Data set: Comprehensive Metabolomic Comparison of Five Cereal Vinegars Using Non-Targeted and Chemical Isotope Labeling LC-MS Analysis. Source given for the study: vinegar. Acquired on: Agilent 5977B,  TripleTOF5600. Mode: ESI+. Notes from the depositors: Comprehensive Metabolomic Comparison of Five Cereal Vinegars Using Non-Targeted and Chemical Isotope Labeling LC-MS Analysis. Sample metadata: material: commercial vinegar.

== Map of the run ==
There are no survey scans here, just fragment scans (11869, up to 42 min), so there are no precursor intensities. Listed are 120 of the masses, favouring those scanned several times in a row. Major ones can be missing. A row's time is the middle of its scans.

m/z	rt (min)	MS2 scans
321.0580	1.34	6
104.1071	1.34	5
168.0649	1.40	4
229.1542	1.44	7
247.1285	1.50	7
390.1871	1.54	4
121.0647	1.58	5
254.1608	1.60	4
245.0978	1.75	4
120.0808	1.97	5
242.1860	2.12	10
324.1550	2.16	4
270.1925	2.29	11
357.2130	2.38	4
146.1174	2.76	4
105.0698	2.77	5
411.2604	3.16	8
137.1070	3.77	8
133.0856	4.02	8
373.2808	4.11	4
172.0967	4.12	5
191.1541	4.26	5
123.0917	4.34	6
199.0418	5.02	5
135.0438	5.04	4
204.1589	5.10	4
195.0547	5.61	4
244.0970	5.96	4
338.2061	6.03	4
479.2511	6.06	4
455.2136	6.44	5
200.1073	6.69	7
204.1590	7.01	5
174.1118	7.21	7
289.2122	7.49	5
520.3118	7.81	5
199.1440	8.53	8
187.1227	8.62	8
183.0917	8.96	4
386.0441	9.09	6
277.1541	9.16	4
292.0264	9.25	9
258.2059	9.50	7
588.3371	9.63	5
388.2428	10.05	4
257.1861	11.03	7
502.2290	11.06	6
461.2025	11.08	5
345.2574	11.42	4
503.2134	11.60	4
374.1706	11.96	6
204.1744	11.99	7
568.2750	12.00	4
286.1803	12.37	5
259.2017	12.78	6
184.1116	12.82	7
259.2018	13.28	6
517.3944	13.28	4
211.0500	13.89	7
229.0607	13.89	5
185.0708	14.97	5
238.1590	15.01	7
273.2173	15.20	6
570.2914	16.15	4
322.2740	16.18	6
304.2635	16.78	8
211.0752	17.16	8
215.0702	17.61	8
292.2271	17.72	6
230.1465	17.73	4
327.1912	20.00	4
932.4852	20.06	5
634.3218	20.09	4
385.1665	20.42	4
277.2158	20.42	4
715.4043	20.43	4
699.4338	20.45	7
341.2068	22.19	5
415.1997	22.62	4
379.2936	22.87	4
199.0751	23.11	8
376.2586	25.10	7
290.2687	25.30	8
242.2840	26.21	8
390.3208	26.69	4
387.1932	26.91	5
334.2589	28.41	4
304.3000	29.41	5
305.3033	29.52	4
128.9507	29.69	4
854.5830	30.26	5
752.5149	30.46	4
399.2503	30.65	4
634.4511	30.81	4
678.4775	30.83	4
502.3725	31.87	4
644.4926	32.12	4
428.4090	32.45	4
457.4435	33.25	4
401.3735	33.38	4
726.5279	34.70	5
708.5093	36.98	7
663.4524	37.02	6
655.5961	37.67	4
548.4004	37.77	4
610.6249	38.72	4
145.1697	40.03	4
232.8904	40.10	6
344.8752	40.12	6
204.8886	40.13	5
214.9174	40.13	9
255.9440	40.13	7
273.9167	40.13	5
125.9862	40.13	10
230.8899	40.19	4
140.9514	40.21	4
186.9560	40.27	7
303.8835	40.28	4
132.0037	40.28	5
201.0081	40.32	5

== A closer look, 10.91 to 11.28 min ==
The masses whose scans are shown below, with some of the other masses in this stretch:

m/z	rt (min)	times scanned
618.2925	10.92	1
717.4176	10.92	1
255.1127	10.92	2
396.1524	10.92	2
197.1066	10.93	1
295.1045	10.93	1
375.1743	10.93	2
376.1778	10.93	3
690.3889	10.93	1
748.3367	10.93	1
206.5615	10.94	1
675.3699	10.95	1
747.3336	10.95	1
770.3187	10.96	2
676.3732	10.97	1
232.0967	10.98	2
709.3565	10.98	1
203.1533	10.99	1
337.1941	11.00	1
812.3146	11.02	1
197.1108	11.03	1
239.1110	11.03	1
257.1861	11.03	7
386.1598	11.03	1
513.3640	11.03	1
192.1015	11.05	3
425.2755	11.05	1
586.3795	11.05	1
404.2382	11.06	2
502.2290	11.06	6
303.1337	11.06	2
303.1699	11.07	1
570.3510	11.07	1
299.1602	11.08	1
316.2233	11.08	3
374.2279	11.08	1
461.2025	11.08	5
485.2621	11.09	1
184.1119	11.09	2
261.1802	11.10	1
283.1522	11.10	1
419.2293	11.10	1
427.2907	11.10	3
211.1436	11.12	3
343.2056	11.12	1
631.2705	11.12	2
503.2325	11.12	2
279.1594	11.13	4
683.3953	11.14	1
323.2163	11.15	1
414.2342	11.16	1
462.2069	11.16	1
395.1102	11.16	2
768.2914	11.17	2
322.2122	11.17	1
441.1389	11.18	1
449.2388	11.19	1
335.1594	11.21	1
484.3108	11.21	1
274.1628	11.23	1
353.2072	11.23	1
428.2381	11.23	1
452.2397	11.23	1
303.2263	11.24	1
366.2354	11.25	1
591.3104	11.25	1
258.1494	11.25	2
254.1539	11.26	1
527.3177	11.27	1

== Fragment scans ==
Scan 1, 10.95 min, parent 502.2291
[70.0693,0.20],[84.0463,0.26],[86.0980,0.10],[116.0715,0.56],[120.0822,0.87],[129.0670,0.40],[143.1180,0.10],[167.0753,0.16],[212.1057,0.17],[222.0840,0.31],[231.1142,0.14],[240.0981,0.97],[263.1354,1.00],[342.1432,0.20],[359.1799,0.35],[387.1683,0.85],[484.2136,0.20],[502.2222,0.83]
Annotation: Fragments with one fitting formula: 116.0715 C5H10NO2+.

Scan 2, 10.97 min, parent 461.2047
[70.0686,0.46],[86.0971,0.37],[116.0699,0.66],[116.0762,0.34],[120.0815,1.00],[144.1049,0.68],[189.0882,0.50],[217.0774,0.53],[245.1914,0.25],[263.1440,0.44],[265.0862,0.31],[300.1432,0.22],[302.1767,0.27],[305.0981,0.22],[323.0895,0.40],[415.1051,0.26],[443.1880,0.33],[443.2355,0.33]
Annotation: Fragments with one fitting formula: 120.0815 C8H10N+, 116.0699 C5H10NO2+, 86.0971 C5H12N+. Commonly read as 120.0815 (phenylalanine immonium), 86.0971 (leucine or isoleucine immonium), though other structures fit.

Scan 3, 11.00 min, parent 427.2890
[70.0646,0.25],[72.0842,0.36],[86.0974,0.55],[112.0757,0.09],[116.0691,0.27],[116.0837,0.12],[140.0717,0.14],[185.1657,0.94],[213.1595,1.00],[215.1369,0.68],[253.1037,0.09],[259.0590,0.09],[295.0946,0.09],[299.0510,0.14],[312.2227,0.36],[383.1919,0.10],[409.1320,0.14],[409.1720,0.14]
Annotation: Ion C21H39N4O5+, likely [M+H]+ of C21H38N4O5; structure open. (p = 0.95).
Peaks: 70.0646 C4H8N+; 86.0974 C5H12N+; 112.0757 C6H10NO+; 140.0717 C7H10NO2+; 185.1657 C10H21N2O+; 213.1595 C11H21N2O2+

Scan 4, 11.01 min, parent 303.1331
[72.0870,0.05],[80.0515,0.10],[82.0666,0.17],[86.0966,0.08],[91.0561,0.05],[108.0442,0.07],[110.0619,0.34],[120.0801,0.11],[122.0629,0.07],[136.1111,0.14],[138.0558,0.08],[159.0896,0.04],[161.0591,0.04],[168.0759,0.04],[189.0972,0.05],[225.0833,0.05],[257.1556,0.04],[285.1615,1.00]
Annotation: Composition C16H19N2O4+; not identified further. This ion alone may not settle the call. Some main peaks are unassigned, so the spectrum may be mixed.

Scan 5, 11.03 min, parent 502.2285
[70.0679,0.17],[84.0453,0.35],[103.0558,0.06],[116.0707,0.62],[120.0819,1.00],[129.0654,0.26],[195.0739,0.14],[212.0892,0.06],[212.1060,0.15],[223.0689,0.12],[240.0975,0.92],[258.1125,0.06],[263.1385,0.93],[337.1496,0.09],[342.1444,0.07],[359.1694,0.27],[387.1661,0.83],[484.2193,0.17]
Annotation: Ion C24H32N5O7+, likely [M+H]+ of C24H31N5O7; structure open. (p = 0.99).
Peaks: 84.0453 C4H6NO+; 116.0707 C5H10NO2+; 120.0819 C8H10N+; 129.0654 C5H9N2O2+; 240.0975 C10H14N3O4+; 258.1125 C15H16NO3+; 263.1385 C14H19N2O3+; 337.1496 C15H21N4O5+ (loss of C9H11NO2); 342.1444 C18H20N3O4+ (loss of C6H12N2O3); 387.1661 C19H23N4O5+ (loss of C5H9NO2); 484.2193 C24H30N5O6+ (loss of H2O)
Chance of each structure for C24H31N5O7 [M+H]+: NC(=O)CCC(NC(=O)C1CCC(=O)N1)C(=O)NC(Cc1ccccc1)C(=O)N1CCCC1C(=O)O (in silico): 17%; not listed: 83%

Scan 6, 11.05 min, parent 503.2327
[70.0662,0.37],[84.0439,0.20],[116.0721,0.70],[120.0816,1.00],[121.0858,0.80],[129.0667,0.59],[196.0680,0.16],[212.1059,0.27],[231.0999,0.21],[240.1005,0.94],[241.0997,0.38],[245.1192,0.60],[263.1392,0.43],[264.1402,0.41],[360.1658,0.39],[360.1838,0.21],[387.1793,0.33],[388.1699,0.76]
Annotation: Ion C24H32N5O7+, likely [M+H]+ of C24H31N5O7; structure open. What was isolated is the M+1 isotope of that ion. (p = 0.89)

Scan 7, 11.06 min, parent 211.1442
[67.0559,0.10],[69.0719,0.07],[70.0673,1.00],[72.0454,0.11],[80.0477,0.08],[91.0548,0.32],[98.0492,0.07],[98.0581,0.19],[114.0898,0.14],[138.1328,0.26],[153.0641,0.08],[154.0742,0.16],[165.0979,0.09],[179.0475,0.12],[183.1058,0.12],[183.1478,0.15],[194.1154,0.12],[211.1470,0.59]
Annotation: Fragments with one fitting formula: 91.0548 C7H7+, 72.0454 C3H6NO+. Commonly read as 91.0548 (benzyl or tropylium), though other structures fit.

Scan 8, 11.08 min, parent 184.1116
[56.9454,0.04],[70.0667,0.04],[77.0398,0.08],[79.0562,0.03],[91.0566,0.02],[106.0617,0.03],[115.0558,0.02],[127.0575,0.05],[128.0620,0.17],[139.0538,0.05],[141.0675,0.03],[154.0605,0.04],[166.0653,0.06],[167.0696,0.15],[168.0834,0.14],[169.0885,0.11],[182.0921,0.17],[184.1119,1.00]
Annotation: Ion C13H14N+, likely [M+H]+ of C13H13N; structure open.

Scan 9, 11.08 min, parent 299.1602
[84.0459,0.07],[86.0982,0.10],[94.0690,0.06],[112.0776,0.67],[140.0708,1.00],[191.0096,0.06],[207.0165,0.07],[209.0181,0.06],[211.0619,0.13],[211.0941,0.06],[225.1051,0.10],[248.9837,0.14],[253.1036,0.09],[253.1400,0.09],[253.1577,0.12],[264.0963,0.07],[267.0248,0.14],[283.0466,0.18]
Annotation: Ion C14H23N2O5+, likely [M+H]+ of C14H22N2O5; structure open.

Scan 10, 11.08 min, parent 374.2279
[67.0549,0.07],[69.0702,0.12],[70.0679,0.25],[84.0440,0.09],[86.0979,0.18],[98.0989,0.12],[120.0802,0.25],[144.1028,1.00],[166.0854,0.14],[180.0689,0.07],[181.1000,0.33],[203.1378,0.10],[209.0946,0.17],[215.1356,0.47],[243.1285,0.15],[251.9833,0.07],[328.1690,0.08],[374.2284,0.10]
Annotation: Fragments with one fitting formula: 144.1028 C7H14NO2+, 69.0702 C5H9+, 67.0549 C5H7+.

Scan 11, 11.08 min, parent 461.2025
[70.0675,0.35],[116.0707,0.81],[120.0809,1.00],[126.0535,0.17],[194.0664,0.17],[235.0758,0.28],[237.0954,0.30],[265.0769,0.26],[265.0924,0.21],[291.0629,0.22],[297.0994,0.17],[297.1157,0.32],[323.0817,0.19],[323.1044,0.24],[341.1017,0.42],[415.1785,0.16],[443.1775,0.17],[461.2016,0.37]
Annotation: Ion formula probably C22H29N4O7+. (p = 0.54).
Peaks: 116.0707 C5H10NO2+; 120.0809 C8H10N+; 194.0664 C6H12NO6+; 235.0758 C16H11O2+; 265.0769 C7H13N4O7+ (loss of C15H16); 265.0924 C11H13N4O4+ (loss of C11H16O3); 291.0629 C13H11N2O6+ (loss of C9H18N2O); 341.1017 C19H17O6+ (loss of C3H12N4O); 461.2016 C22H29N4O7+ (precursor)

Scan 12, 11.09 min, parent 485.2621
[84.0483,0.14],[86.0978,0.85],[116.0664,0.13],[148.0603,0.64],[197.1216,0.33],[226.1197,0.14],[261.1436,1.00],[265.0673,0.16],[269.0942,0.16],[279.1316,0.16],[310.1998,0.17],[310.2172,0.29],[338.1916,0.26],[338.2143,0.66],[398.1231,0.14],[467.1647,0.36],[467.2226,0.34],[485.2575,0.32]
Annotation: Fragments with one fitting formula: 86.0978 C5H12N+. Commonly read as 86.0978 (leucine or isoleucine immonium), though other structures fit.

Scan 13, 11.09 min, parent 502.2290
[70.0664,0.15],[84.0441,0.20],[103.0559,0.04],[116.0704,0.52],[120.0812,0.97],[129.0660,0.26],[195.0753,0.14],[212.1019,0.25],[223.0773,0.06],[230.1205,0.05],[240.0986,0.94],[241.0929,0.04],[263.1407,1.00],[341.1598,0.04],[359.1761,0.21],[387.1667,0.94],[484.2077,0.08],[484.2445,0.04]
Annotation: Ion C24H32N5O7+, likely [M+H]+ of C24H31N5O7; structure open. (p = 0.99).
Peaks: 70.0664 C4H8N+; 84.0441 C4H6NO+; 116.0704 C5H10NO2+; 120.0812 C8H10N+; 129.0660 C5H9N2O2+; 212.1019 C9H14N3O3+; 223.0773 C15H11O2+; 240.0986 C10H14N3O4+; 263.1407 C14H19N2O3+; 359.1761 C23H23N2O2+; 387.1667 C19H23N4O5+ (loss of C5H9NO2)
Chance of each structure for C24H31N5O7 [M+H]+: NC(=O)CCC(NC(=O)C1CCC(=O)N1)C(=O)NC(Cc1ccccc1)C(=O)N1CCCC1C(=O)O (in silico): 17%; not listed: 83%

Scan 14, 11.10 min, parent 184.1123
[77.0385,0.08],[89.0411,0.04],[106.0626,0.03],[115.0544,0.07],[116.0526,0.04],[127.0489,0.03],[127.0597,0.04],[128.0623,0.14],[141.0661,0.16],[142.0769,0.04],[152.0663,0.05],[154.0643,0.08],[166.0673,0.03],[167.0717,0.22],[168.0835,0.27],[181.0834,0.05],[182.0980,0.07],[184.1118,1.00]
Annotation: Ion C13H14N+, likely [M+H]+ of C13H13N; structure open.

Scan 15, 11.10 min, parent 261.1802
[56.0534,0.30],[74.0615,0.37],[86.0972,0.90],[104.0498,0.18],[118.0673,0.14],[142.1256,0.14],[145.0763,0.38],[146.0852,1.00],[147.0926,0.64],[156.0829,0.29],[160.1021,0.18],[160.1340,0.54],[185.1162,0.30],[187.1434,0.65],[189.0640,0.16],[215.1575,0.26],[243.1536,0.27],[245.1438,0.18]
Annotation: Ion C12H25N2O4+, likely [M+H]+ of C12H24N2O4; structure open. (p = 0.87). Likely class: Carboxylic acids and derivatives. This scan alone may not settle the call.
Peaks: 86.0972 C5H12N+ (loss of C7H13NO4); 104.0498 C7H6N+; 145.0763 C9H9N2+; 147.0926 C9H11N2+; 160.1340 C8H18NO2+ (loss of C4H7NO2); 185.1162 C10H17O3+ (loss of C2H8N2O); 187.1434 C9H19N2O2+ (loss of C3H6O2)
Chance of each structure for C12H24N2O4 [M+H]+: CCOC(=O)C(NC(=O)C(N)C(C)O)C(C)CC (in silico): 15%; not listed: 85%

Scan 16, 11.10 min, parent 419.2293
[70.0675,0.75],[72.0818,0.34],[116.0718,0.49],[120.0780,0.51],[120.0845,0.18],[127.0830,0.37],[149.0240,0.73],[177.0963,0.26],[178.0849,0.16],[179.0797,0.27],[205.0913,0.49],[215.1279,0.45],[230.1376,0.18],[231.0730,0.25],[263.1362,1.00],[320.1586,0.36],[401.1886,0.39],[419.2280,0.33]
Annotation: Fragments with one fitting formula: 116.0718 C5H10NO2+, 72.0818 C4H10N+.

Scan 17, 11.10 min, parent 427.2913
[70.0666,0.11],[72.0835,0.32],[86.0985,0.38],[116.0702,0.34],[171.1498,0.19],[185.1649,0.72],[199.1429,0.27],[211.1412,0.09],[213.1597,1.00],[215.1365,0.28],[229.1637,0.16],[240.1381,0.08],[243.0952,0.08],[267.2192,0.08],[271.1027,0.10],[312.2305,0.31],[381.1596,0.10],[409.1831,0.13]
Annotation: Ion C21H39N4O5+, likely [M+H]+ of C21H38N4O5; structure open. (p = 0.94).
Peaks: 116.0702 C5H10NO2+; 171.1498 C9H19N2O+; 185.1649 C10H21N2O+; 199.1429 C10H19N2O2+; 211.1412 C6H19N4O4+; 213.1597 C11H21N2O2+; 267.2192 C14H27N4O+ (loss of C7H12O4); 271.1027 C10H15N4O5+ (loss of C11H24)
Chance of each structure for C21H38N4O5 [M+H]+: CC(C)CC(N)C(=O)NC(C(=O)NC(C(=O)N1CCCC1C(=O)O)C(C)C)C(C)C (in silico): 5%; CCC(C)C(N)C(=O)NC(C(=O)NC(C(=O)N1CCCC1C(=O)O)C(C)C)C(C)C (in silico): 5%; not listed: 90%

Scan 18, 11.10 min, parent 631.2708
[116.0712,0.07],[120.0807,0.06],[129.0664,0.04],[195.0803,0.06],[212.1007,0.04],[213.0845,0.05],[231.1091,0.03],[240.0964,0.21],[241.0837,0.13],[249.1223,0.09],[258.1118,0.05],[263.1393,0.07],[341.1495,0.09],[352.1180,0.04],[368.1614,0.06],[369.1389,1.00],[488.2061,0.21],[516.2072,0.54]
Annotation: Ion C29H39N6O10+, likely [M+H]+ of C29H38N6O10; structure open. (p = 0.90).
Peaks: 116.0712 C5H10NO2+; 120.0807 C8H10N+; 129.0664 C5H9N2O2+; 195.0803 C14H11O+; 258.1118 C15H16NO3+; 263.1393 C14H19N2O3+; 352.1180 C20H18NO5+; 368.1614 C20H22N3O4+; 516.2072 C24H30N5O8+ (loss of C5H9NO2)
Chance of each structure for C29H38N6O10 [M+H]+: NC(=O)CCC(NC(=O)C1CCC(=O)N1)C(=O)NC(CCC(=O)O)C(=O)NC(Cc1ccccc1)C(=O)N1CCCC1C(=O)O (in silico): 17%; not listed: 83%

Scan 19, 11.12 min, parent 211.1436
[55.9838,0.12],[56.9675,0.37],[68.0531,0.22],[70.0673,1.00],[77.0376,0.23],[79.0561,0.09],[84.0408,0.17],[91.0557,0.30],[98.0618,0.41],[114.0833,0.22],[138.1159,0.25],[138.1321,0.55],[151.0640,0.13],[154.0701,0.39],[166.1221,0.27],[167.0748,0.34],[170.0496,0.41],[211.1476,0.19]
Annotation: Losses from the precursor: CH3NO to 166.1221.

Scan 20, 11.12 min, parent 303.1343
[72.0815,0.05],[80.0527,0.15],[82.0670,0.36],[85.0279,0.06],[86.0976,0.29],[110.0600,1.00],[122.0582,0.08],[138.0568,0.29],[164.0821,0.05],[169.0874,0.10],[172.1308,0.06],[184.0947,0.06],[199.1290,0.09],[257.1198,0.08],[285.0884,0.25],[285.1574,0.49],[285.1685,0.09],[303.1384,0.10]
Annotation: Ion formula probably C16H19N2O4+.

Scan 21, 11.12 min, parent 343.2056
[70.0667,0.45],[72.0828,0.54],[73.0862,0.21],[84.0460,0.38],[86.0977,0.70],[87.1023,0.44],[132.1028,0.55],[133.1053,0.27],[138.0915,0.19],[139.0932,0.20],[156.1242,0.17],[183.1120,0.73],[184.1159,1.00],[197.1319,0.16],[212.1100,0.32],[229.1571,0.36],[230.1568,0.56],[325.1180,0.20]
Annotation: Ion formula probably C16H28N3O5+. What was isolated is the M+1 isotope of that ion.

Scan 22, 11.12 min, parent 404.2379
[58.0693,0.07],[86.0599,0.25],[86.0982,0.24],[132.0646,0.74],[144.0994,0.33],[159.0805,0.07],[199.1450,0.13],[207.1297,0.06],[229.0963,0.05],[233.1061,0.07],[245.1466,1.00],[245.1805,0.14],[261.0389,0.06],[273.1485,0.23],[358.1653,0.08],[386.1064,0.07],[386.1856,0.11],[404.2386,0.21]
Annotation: Fragments with one fitting formula: 132.0646 C5H10NO3+, 86.0599 C4H8NO+.

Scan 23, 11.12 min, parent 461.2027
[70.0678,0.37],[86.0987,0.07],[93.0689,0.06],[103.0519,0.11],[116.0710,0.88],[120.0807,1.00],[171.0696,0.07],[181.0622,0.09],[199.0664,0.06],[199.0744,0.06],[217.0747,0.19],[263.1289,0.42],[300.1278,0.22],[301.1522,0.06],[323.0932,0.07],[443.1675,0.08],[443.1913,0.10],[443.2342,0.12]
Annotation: Fragments with one fitting formula: 120.0807 C8H10N+, 116.0710 C5H10NO2+. Commonly read as 120.0807 (phenylalanine immonium), though other structures fit. Candidate ion formulas, none certain: C22H29N4O7+ 0.13.

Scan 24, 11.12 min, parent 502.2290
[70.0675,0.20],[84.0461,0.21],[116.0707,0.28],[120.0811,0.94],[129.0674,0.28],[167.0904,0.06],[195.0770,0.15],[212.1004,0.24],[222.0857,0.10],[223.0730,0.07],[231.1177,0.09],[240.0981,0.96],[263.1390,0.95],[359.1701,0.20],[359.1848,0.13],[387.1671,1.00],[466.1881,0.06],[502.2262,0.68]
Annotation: Ion C24H32N5O7+, likely [M+H]+ of C24H31N5O7; structure open. (p = 0.98).
Peaks: 116.0707 C5H10NO2+; 120.0811 C8H10N+; 195.0770 C9H11N2O3+; 222.0857 C10H12N3O3+; 223.0730 C10H11N2O4+; 231.1177 C18H15+; 240.0981 C10H14N3O4+; 263.1390 C14H19N2O3+; 359.1701 C18H23N4O4+ (loss of C6H9NO3); 387.1671 C19H23N4O5+ (loss of C5H9NO2); 502.2262 C24H32N5O7+ (precursor)
Chance of each structure for C24H31N5O7 [M+H]+: NC(=O)CCC(NC(=O)C1CCC(=O)N1)C(=O)NC(Cc1ccccc1)C(=O)N1CCCC1C(=O)O (in silico): 17%; not listed: 83%

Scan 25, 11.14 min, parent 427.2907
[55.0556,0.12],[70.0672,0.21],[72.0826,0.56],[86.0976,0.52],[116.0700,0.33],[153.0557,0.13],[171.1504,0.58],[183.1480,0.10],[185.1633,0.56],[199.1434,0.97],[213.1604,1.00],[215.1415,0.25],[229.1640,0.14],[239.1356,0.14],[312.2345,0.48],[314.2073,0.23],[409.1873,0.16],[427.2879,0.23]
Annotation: Ion formula probably C21H39N4O5+. This scan alone may not settle the call. (p = 0.79).
Peaks: 86.0976 C5H12N+; 116.0700 C5H10NO2+; 153.0557 C8H9O3+; 171.1504 C9H19N2O+; 183.1480 C10H19N2O+; 199.1434 C10H19N2O2+; 213.1604 C11H21N2O2+; 239.1356 C7H19N4O5+ (loss of C14H20); 314.2073 C15H28N3O4+ (loss of C6H11NO); 427.2879 C21H39N4O5+ (precursor)

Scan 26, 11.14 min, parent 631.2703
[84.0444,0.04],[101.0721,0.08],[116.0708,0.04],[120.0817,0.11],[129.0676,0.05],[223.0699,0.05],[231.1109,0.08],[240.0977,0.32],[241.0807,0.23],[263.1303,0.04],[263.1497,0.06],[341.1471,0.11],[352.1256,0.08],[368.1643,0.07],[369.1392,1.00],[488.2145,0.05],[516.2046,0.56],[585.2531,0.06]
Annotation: Ion C29H39N6O10+, likely [M+H]+ of C29H38N6O10; structure open. (p = 0.89).
Peaks: 101.0721 C4H9N2O+; 116.0708 C5H10NO2+; 120.0817 C8H10N+; 240.0977 C10H14N3O4+; 263.1303 C16H15N4+; 368.1643 C13H26N3O9+
Chance of each structure for C29H38N6O10 [M+H]+: NC(=O)CCC(NC(=O)C1CCC(=O)N1)C(=O)NC(CCC(=O)O)C(=O)NC(Cc1ccccc1)C(=O)N1CCCC1C(=O)O (in silico): 17%; not listed: 83%

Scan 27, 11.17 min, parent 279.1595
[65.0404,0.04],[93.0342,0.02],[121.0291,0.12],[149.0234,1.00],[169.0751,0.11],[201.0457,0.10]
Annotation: Ion C16H23O4+, likely [M+H]+ of C16H22O4; structure open. (p = 0.86). Likely class: Benzene and substituted derivatives.
Peaks: 121.0291 C7H5O2+ (loss of C9H18O2); 149.0234 C8H5O3+ (loss of C8H18O)

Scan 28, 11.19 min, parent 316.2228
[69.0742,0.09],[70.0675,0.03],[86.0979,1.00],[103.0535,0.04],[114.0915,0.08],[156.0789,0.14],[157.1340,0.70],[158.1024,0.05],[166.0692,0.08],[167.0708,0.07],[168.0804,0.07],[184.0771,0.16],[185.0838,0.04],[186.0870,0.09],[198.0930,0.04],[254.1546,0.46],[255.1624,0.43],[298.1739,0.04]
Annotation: Ion formula probably C15H30N3O4+.

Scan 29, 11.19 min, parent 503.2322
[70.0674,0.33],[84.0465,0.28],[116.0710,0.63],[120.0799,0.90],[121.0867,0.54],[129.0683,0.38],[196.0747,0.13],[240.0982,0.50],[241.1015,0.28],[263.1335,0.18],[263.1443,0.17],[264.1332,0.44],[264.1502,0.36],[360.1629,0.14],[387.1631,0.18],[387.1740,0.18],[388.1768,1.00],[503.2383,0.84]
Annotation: Ion C24H32N5O7+, likely [M+H]+ of C24H31N5O7; structure open. What was isolated is the M+1 isotope of that ion. (p = 0.86)

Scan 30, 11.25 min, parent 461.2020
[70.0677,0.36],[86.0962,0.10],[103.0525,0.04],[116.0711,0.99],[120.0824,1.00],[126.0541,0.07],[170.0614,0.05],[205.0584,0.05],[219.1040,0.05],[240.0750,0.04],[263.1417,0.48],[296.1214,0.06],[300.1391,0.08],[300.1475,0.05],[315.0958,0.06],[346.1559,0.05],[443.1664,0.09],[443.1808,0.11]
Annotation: Ion formula probably C22H29N4O7+. (p = 0.61).
Peaks: 86.0962 C5H12N+; 116.0711 C5H10NO2+; 126.0541 C6H8NO2+; 170.0614 C11H8NO+; 300.1391 C21H18NO+; 346.1559 C21H20N3O2+

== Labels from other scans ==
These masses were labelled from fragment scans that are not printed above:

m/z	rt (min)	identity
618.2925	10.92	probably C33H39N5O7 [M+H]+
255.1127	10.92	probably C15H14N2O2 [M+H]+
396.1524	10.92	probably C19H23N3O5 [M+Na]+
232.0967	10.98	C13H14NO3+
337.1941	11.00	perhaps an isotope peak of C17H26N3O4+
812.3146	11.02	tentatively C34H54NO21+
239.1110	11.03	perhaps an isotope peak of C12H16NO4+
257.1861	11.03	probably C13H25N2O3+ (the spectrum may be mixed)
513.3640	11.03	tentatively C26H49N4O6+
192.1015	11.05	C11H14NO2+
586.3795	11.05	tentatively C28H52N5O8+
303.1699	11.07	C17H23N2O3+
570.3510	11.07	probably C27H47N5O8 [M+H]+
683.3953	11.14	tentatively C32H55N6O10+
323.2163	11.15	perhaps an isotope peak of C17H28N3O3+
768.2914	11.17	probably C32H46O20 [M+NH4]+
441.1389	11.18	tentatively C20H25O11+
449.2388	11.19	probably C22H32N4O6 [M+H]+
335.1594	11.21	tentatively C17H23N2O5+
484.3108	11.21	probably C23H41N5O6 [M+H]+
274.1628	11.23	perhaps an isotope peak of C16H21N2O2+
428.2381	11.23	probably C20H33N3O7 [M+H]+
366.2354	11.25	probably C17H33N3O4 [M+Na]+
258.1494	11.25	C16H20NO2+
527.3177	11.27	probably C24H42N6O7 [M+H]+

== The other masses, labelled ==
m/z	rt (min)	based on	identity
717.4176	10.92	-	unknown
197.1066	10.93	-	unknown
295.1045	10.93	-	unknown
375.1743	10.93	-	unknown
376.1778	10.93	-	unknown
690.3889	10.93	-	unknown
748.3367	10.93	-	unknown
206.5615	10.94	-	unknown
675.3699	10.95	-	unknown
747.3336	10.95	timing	probably [2M+H]+ of the molecule that gives 396.1524 (C19H23N3O5)
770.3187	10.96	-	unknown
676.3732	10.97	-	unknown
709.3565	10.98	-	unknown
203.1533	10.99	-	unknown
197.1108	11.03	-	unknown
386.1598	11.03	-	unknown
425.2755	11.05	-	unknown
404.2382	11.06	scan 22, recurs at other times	unknown (perhaps background, or a peak's tail)
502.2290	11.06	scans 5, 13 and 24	probably C24H31N5O7 [M+H]+
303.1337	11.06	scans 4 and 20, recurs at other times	probably C16H19N2O4+ (the spectrum may be mixed) (perhaps background, or a peak's tail)
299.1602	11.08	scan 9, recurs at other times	probably C14H22N2O5 [M+H]+ (perhaps background, or a peak's tail)
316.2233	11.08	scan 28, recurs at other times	tentatively C15H30N3O4+ (perhaps background, or a peak's tail)
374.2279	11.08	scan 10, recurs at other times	unknown (perhaps background, or a peak's tail)
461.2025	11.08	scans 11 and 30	tentatively C22H29N4O7+
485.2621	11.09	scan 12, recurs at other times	unknown (perhaps background, or a peak's tail)
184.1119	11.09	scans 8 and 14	probably C13H13N [M+H]+
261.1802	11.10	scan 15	probably C12H24N2O4 [M+H]+
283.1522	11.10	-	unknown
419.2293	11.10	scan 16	unknown
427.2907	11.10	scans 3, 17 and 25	probably C21H38N4O5 [M+H]+
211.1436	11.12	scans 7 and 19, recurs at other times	unknown (perhaps background, or a peak's tail)
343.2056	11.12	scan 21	perhaps an isotope peak of C16H28N3O5+
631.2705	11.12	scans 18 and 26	probably C29H38N6O10 [M+H]+
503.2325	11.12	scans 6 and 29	perhaps an isotope peak of C24H32N5O7+
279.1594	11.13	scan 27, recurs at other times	probably C16H22O4 [M+H]+ (perhaps background, or a peak's tail)
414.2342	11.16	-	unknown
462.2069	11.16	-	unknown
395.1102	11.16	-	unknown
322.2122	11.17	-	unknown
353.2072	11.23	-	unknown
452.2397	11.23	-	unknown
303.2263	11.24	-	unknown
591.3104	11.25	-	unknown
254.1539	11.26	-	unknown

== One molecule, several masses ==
- At 10.92 min, 2 masses probably come from one molecule, C19H23N3O5: 396.1524 [M+Na]+ and 747.3336 [2M+H]+.